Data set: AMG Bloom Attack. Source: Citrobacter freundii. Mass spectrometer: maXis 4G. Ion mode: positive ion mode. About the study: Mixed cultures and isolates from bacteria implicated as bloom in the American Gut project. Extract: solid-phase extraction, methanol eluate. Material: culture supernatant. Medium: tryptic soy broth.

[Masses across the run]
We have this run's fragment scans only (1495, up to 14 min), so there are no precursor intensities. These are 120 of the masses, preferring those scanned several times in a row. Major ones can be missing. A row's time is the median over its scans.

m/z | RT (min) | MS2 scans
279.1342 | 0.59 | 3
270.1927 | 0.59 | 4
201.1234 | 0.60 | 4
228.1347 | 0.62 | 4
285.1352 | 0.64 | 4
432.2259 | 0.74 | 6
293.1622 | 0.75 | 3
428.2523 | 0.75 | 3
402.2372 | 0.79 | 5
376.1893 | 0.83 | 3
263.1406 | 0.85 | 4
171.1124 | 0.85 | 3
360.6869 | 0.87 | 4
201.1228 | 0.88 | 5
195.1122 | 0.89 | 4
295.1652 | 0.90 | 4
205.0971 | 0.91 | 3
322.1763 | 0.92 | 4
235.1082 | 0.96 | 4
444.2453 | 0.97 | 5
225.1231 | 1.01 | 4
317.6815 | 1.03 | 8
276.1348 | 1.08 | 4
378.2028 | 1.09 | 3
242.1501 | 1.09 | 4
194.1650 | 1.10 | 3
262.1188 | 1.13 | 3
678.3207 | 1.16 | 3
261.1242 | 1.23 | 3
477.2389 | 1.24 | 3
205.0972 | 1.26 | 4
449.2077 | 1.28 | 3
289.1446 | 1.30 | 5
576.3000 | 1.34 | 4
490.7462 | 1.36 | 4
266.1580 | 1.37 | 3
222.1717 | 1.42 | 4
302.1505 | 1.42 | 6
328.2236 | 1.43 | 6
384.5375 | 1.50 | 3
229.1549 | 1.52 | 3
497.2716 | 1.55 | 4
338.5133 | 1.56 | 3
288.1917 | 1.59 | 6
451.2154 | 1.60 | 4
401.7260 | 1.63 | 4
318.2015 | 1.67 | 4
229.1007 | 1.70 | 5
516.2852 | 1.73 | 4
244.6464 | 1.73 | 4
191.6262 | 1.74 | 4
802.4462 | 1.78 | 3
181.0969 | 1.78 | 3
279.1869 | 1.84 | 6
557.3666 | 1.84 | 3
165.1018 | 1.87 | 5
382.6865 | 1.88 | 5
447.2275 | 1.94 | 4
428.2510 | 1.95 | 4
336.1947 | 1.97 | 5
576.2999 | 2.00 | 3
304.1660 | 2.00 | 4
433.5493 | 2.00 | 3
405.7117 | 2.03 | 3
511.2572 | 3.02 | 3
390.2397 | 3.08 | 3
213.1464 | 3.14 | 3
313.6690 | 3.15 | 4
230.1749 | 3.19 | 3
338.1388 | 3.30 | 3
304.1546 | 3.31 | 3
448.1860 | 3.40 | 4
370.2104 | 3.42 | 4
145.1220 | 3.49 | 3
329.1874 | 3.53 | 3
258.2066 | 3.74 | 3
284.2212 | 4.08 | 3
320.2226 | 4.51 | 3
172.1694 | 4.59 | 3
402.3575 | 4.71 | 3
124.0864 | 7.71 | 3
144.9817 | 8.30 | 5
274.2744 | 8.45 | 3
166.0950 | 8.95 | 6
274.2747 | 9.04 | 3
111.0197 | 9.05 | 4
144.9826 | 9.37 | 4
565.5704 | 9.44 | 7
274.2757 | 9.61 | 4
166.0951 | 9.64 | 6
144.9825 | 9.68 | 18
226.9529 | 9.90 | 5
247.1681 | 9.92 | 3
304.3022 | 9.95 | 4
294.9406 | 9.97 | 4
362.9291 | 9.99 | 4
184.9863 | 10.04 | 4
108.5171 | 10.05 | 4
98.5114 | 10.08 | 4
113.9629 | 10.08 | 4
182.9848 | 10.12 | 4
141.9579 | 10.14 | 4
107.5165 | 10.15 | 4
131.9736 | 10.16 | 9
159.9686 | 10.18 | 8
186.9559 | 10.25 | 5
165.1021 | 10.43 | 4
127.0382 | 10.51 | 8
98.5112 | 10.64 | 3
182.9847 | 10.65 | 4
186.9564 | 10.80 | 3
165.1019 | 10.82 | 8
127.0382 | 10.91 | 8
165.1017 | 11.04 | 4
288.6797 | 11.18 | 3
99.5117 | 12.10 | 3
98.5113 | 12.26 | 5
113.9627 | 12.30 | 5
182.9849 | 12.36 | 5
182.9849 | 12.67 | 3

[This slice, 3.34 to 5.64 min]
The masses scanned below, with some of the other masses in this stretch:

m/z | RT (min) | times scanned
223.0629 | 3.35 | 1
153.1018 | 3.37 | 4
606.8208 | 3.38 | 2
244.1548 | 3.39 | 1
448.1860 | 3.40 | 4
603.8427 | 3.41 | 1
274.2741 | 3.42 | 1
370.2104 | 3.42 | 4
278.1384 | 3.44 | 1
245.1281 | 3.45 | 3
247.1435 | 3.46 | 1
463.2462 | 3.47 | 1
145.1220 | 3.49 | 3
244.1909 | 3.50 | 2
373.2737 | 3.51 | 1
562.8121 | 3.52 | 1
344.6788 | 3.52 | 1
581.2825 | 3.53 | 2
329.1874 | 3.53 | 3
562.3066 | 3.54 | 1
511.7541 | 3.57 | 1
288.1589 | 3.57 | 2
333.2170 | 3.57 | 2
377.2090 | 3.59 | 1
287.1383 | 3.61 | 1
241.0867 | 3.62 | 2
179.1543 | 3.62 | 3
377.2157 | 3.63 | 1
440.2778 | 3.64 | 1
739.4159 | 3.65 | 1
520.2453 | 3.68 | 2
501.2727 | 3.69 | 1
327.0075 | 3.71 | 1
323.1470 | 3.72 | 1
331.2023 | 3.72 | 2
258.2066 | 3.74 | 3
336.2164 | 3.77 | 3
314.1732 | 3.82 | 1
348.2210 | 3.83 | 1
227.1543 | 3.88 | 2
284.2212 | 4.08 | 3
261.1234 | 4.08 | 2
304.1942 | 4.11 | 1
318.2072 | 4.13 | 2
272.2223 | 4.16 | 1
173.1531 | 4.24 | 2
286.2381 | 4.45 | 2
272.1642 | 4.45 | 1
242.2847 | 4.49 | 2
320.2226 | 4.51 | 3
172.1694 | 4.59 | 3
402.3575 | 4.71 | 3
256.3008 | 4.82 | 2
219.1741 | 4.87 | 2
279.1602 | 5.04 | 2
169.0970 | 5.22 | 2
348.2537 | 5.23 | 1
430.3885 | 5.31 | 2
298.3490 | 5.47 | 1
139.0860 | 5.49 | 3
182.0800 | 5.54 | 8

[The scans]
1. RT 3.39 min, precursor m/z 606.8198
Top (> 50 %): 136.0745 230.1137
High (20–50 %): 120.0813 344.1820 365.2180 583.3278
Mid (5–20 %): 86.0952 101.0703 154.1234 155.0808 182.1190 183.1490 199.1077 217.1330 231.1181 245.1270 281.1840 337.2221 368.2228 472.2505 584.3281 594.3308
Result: By mass alone: 101.0703 C4H9N2O+, 86.0952 C5H12N+.

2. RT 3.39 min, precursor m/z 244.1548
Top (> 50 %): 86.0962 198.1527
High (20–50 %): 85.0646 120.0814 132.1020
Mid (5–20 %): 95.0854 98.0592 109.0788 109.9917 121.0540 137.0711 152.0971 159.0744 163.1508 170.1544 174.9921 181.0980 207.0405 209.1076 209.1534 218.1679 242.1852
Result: Ion formula C12H22NO4+; adduct and structure open. Confidence 0.96. Likely class: Carboxylic acids and derivatives. A better scan would help confirm this.
Peak assignments:
132.1020: C6H14NO2+ (C6H8O2 lost)
98.0592: C5H8NO+ (C7H14O3 lost)
95.0854: C7H11+ (C5H11NO4 lost)
86.0962: C5H12N+ (C7H10O4 lost)
85.0646: C5H9O+ (C7H13NO3 lost)

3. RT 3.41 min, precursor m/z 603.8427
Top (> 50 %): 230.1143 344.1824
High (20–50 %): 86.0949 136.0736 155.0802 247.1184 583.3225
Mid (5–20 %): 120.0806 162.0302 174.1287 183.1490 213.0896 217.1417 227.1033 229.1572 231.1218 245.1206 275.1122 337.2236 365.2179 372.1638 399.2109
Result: By mass alone: 120.0806 C8H10N+, 86.0949 C5H12N+.

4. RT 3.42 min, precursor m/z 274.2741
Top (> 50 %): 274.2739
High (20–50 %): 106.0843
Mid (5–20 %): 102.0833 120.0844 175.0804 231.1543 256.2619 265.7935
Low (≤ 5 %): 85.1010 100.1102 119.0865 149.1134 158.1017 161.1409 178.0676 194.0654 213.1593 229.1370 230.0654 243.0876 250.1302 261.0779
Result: Ion formula C16H36NO2+; adduct and structure open.

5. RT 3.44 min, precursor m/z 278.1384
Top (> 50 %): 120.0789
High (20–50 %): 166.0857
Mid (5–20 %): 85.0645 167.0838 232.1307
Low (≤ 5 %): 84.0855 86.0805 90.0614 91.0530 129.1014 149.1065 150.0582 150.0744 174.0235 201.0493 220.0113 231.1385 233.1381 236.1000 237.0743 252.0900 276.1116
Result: Ion C15H20NO4+, likely [M+H]+ of C15H19NO4; structure open. Confidence 0.95. Likely class: Carboxylic acids and derivatives.
Ranked candidates for C15H19NO4 [M+H]+:
0.07 CC(C)CC(=O)C(=O)NC(Cc1ccccc1)C(=O)O (in silico)
0.05 2-(5-oxohexanoylamino)-3-phenylpropanoic acid, CC(=O)CCCC(=O)NC(Cc1ccccc1)C(=O)O
0.88 none of these
Peak assignments:
232.1307: C14H18NO2+ (CH2O2 lost)
167.0838: C13H11+
166.0857: C9H12NO2+ (C6H8O2 lost)
150.0744: C5H12NO4+ (C10H8 lost)
120.0789: C8H10N+ (C7H10O4 lost)
85.0645: C5H9O+ (C10H11NO3 lost)

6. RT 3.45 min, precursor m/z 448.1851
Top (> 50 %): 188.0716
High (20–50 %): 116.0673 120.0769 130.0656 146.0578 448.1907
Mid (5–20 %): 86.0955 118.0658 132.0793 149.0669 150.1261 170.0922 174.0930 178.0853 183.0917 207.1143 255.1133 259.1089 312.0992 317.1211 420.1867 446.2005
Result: Tentative composition C25H26N3O5+. A better scan would help confirm this.

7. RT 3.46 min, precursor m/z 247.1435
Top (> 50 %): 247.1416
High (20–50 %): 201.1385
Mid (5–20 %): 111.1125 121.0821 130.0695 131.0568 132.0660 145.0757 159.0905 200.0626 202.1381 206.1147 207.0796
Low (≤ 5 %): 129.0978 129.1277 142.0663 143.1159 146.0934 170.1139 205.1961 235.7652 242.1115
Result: Tentative composition C14H19N2O2+. Confidence 0.84.
Peak assignments:
247.1416: C14H19N2O2+ (precursor)
206.1147: C12H16NO2+ (C2H3N lost)
201.1385: C13H17N2+ (CH2O2 lost)
159.0905: C10H11N2+ (C4H8O2 lost)
145.0757: C9H9N2+ (C5H10O2 lost)
143.1159: C7H15N2O+ (C7H4O lost)
132.0660: C8H8N2+•

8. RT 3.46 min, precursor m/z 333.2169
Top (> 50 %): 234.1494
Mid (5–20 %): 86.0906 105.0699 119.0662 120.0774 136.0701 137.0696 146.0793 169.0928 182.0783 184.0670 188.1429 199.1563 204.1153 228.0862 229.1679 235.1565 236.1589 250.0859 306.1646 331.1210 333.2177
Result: Tentative composition C19H29N2O3+. A better scan would help confirm this.

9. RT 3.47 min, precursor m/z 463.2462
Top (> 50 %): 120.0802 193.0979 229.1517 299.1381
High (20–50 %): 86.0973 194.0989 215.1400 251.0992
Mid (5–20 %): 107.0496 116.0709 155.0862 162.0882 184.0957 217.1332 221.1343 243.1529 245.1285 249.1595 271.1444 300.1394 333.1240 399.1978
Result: By mass alone: 120.0802 C8H10N+, 116.0709 C5H10NO2+, 107.0496 C7H7O+.

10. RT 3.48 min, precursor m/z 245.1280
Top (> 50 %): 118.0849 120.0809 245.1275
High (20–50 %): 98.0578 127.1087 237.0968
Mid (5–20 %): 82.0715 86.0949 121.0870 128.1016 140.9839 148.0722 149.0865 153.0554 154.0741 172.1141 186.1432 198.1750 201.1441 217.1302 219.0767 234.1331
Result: Ion C14H17N2O2+, likely [M+H]+ of C14H16N2O2; structure open.

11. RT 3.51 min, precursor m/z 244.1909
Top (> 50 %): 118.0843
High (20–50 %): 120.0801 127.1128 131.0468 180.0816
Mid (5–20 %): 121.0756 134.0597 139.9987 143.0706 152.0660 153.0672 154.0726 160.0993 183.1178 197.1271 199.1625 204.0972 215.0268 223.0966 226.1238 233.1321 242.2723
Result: Ion C13H26NO3+, likely [M+H]+ of C13H25NO3; structure open. Some main peaks are unassigned, so the spectrum may be mixed.

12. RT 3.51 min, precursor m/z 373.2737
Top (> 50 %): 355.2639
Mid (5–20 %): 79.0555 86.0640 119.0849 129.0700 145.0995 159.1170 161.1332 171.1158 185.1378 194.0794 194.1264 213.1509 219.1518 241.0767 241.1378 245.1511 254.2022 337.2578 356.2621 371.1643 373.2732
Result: Ion formula C24H37O3+; adduct and structure open.

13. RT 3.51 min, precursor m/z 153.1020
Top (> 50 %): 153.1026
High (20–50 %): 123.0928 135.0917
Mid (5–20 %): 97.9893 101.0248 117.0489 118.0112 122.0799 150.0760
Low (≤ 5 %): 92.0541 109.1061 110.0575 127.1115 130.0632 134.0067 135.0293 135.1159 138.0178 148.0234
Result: Ion C8H13N2O+, likely [M+H]+ of C8H12N2O; structure open.

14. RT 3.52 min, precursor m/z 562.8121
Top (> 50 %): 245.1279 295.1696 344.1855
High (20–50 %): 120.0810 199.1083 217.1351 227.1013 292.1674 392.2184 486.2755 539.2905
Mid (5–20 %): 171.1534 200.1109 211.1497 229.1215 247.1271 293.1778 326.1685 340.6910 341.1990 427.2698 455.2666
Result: By mass alone: 120.0810 C8H10N+.

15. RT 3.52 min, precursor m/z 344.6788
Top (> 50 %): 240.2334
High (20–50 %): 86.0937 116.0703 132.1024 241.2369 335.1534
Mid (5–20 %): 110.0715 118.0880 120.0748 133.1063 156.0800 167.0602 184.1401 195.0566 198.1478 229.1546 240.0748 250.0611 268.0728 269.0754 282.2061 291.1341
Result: By mass alone: 116.0703 C5H10NO2+.

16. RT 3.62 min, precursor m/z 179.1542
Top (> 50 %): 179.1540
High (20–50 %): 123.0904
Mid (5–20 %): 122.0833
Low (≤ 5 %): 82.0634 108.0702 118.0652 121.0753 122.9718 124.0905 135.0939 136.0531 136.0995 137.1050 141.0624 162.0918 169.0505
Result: Ion C11H19N2+, likely [M+H]+ of C11H18N2; structure open. Confidence 0.98. Likely class: Diazines.
Ranked candidates for C11H18N2 [M+H]+:
0.48 Cc1cnc(C)c(CCC(C)C)n1
0.12 3,5-dimethyl-2-(3-methylbutyl)pyrazine, Cc1cnc(CCC(C)C)c(C)n1
0.04 5-Isopentyl-2,3-dimethylpyrazine, Cc1ncc(CCC(C)C)nc1C
0.36 none of these
Peak assignments:
179.1540: C11H19N2+ (precursor)
123.0904: C7H11N2+ (C4H8 lost)
122.0833: C7H10N2+•
121.0753: C7H9N2+ (C4H10 lost)
82.0634: C5H8N+ (C6H11N lost)

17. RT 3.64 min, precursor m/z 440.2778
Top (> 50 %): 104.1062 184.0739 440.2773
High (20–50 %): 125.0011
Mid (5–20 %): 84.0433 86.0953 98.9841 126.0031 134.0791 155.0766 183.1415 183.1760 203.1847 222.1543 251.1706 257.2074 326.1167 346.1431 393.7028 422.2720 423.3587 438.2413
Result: Lipid: LPC 12:0 (C20H42NO7P, [M+H]+).
Peak assignments:
440.2773: C20H43NO7P+ (precursor)
257.2074: C15H29O3+ (C5H14NO4P lost)
134.0791: C5H12NO3+
104.1062: C5H14NO+
98.9841: H4O4P+
86.0953: C5H12N+
84.0433: C4H6NO+

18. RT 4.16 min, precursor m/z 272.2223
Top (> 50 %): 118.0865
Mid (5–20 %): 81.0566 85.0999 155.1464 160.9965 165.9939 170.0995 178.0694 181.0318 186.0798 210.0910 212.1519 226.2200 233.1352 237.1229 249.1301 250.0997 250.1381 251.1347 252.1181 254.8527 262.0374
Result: Ion C15H30NO3+, likely [M+H]+ of C15H29NO3; structure open. Confidence 0.93.
Ranked candidates for C15H29NO3 [M+H]+:
0.05 Val-C10:0, CCCCCCCCCC(=O)NC(C(=O)O)C(C)C (in silico)
0.05 2-(decanoylamino)pentanoic acid, CCCCCCCCCC(=O)NC(CCC)C(=O)O
0.90 none of these
Peak assignments:
118.0865: C5H12NO2+ (C10H18O lost)
85.0999: C6H13+ (C9H17NO3 lost)

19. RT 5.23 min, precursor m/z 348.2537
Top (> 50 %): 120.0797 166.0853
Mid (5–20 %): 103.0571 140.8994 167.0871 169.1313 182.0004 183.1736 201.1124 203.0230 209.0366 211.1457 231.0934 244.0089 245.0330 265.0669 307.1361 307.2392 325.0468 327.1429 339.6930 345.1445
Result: Ion formula C21H34NO3+; adduct and structure open. Confidence 1.00. Likely class: Carboxylic acids and derivatives.
Peak assignments:
183.1736: C12H23O+ (C9H11NO2 lost)
166.0853: C9H12NO2+ (C12H22O lost)
120.0797: C8H10N+

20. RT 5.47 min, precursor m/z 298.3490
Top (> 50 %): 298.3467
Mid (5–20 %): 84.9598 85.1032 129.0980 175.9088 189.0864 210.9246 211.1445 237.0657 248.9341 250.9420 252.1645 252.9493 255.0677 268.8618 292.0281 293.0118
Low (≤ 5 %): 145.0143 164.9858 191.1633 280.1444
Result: Tentative composition C20H44N+. A better scan would help confirm this.

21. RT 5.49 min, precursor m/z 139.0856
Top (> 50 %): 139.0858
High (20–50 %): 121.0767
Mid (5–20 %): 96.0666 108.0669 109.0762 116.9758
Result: Ion C7H11N2O+, likely [M+H]+ of C7H10N2O; structure open.

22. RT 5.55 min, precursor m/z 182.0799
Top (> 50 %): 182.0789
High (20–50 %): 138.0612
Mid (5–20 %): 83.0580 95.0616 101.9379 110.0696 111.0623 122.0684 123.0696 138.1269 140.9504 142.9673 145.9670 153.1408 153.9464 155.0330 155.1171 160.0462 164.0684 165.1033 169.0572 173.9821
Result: Tentative composition C9H12NO3+. A better scan would help confirm this.

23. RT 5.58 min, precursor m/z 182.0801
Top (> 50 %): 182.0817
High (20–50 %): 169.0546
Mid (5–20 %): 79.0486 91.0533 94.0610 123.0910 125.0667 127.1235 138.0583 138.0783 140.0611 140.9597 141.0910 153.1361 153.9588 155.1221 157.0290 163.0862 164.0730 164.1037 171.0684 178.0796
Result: By mass alone: 91.0533 C7H7+.

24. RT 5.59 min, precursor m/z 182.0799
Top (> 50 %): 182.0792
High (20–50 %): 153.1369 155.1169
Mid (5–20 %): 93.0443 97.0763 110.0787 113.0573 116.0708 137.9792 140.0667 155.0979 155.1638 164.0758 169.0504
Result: Tentative composition C9H12NO3+. A better scan would help confirm this. Some main peaks are unassigned, so the spectrum may be mixed.

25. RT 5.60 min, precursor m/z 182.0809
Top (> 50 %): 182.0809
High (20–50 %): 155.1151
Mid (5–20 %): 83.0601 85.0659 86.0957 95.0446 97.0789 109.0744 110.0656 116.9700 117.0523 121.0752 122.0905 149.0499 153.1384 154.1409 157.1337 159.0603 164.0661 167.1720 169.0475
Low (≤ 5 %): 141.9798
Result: Tentative composition C9H12NO3+.

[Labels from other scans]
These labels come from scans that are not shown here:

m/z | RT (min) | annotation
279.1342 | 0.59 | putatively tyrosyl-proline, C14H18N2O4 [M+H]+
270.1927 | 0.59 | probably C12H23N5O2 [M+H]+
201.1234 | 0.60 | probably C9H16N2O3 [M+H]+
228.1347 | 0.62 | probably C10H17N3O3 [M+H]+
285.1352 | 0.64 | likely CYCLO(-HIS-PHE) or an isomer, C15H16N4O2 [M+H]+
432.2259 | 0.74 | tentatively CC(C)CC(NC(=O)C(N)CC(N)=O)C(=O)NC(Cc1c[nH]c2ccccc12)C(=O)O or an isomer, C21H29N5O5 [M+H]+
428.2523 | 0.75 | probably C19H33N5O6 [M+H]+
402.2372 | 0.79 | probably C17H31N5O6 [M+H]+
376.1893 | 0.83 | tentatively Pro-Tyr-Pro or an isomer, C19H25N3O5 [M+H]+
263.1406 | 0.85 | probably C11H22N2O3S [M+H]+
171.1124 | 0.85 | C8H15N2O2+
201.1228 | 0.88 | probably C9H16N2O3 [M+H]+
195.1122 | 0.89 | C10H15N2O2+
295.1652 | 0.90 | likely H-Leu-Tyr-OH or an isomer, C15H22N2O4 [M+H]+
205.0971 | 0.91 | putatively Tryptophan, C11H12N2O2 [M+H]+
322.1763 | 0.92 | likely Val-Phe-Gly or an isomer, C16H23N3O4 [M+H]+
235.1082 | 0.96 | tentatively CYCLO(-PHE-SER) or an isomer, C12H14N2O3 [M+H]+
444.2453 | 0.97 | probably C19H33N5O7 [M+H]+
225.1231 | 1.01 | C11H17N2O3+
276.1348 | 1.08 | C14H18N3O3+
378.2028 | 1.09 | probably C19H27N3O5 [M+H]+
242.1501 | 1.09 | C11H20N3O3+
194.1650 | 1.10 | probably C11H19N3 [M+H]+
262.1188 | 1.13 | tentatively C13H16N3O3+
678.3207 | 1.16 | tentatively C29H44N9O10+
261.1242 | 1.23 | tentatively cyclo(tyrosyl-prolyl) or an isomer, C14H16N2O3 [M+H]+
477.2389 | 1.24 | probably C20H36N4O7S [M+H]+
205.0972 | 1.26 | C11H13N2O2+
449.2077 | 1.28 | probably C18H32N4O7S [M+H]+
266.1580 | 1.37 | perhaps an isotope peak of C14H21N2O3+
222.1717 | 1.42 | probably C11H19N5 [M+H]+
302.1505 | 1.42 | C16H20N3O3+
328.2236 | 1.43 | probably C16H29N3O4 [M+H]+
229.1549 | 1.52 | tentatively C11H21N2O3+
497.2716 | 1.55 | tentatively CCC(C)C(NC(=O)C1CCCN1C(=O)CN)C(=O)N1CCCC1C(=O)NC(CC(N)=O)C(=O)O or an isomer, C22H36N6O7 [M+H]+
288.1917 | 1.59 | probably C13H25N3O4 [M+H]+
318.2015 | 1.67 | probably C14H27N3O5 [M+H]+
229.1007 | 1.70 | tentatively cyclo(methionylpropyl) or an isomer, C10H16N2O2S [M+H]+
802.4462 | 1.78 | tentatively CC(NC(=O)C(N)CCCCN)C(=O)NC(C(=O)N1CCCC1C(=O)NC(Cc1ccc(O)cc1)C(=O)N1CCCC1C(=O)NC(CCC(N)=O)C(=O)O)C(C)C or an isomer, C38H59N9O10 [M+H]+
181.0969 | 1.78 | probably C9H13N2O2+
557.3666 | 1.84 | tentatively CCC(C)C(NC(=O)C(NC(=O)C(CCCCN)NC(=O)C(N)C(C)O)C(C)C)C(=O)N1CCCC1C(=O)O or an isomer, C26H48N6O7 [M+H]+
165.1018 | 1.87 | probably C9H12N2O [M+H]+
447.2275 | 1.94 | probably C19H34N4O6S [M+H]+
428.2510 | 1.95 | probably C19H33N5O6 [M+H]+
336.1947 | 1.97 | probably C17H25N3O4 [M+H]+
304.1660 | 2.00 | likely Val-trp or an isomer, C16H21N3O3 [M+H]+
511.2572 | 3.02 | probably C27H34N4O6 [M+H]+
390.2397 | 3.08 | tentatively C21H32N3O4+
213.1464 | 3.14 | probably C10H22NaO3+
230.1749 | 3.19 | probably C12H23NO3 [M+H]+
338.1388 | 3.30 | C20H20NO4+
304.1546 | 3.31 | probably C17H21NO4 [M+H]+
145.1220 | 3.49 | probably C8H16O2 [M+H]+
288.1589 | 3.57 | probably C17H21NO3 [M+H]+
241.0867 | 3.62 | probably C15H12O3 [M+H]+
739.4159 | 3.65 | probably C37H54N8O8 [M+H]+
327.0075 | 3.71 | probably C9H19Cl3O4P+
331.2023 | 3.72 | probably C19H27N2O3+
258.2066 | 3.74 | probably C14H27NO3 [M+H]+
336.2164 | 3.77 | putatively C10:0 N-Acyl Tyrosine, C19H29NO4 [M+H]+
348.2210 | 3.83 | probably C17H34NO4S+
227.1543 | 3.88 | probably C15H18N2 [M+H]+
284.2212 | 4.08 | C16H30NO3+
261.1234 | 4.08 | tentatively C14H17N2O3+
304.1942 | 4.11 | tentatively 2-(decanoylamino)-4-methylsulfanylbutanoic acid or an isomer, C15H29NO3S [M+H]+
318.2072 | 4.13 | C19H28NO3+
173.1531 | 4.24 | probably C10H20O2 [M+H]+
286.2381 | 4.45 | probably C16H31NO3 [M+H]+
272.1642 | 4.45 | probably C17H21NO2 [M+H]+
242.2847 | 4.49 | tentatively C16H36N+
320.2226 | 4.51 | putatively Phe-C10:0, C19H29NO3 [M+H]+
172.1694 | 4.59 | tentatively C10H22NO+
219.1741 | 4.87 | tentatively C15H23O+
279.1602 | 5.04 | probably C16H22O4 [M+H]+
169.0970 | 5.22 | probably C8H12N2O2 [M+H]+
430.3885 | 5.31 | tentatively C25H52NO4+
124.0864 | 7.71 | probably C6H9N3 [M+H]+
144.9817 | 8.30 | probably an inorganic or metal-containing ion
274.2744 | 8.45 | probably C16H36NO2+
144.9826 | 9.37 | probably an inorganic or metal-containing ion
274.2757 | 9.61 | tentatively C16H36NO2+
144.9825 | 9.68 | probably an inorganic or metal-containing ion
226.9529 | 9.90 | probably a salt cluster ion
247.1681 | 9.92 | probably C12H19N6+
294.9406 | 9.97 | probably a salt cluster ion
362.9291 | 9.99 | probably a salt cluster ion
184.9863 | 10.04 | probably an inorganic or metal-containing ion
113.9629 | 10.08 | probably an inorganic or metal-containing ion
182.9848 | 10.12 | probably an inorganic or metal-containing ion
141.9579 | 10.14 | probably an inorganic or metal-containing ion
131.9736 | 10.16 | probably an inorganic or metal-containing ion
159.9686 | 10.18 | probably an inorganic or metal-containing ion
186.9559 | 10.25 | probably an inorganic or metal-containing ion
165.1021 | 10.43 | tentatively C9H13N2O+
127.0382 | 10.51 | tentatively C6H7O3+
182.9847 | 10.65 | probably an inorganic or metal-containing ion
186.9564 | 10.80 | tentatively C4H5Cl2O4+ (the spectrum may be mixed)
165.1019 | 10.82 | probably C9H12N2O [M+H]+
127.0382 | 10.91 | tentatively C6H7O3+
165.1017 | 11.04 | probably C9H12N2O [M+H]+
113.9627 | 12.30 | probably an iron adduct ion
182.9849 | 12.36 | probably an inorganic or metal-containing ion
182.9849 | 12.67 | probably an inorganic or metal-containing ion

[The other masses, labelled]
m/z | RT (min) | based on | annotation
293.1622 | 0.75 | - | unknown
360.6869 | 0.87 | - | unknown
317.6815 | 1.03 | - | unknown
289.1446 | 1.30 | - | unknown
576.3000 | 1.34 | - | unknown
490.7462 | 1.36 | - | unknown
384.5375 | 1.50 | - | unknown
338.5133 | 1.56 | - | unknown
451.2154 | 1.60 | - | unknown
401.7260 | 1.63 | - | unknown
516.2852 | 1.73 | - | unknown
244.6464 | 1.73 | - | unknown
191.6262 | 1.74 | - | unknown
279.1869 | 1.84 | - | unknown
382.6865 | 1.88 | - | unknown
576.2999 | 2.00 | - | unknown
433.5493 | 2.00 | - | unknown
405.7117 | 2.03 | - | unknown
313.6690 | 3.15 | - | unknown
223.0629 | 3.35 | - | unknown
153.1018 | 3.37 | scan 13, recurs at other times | probably C8H12N2O [M+H]+ (perhaps background, or a peak's tail)
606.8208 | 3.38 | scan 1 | unknown
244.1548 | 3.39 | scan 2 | probably C12H22NO4+
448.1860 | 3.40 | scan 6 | tentatively C25H26N3O5+
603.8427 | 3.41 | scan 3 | unknown
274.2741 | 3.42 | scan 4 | probably C16H36NO2+
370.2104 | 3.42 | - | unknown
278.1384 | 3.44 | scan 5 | probably C15H19NO4 [M+H]+
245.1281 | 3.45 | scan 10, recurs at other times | probably C14H16N2O2 [M+H]+ (perhaps background, or a peak's tail)
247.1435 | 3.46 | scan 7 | tentatively C14H19N2O2+
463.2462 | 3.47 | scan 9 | unknown
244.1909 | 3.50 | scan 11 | probably C13H25NO3 [M+H]+ (the spectrum may be mixed)
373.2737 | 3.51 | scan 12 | probably C24H37O3+
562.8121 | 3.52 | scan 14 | unknown
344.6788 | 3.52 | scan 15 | unknown
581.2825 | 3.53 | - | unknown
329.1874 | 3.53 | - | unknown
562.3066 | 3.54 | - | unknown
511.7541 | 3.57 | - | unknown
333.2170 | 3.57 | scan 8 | tentatively C19H29N2O3+
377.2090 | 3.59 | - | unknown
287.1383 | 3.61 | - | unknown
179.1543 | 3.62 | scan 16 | probably C11H18N2 [M+H]+
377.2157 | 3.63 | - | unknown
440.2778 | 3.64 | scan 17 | LPC 12:0, C20H42NO7P [M+H]+
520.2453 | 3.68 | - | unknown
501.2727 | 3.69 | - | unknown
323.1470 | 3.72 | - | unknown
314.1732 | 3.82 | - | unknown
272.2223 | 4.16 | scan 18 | probably C15H29NO3 [M+H]+
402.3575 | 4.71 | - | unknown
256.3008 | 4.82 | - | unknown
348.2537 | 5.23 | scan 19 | C21H34NO3+
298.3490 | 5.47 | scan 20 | tentatively C20H44N+
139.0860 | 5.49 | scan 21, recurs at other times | probably C7H10N2O [M+H]+ (perhaps background, or a peak's tail)
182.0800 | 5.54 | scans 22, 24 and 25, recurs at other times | tentatively C9H12NO3+ (perhaps background, or a peak's tail)
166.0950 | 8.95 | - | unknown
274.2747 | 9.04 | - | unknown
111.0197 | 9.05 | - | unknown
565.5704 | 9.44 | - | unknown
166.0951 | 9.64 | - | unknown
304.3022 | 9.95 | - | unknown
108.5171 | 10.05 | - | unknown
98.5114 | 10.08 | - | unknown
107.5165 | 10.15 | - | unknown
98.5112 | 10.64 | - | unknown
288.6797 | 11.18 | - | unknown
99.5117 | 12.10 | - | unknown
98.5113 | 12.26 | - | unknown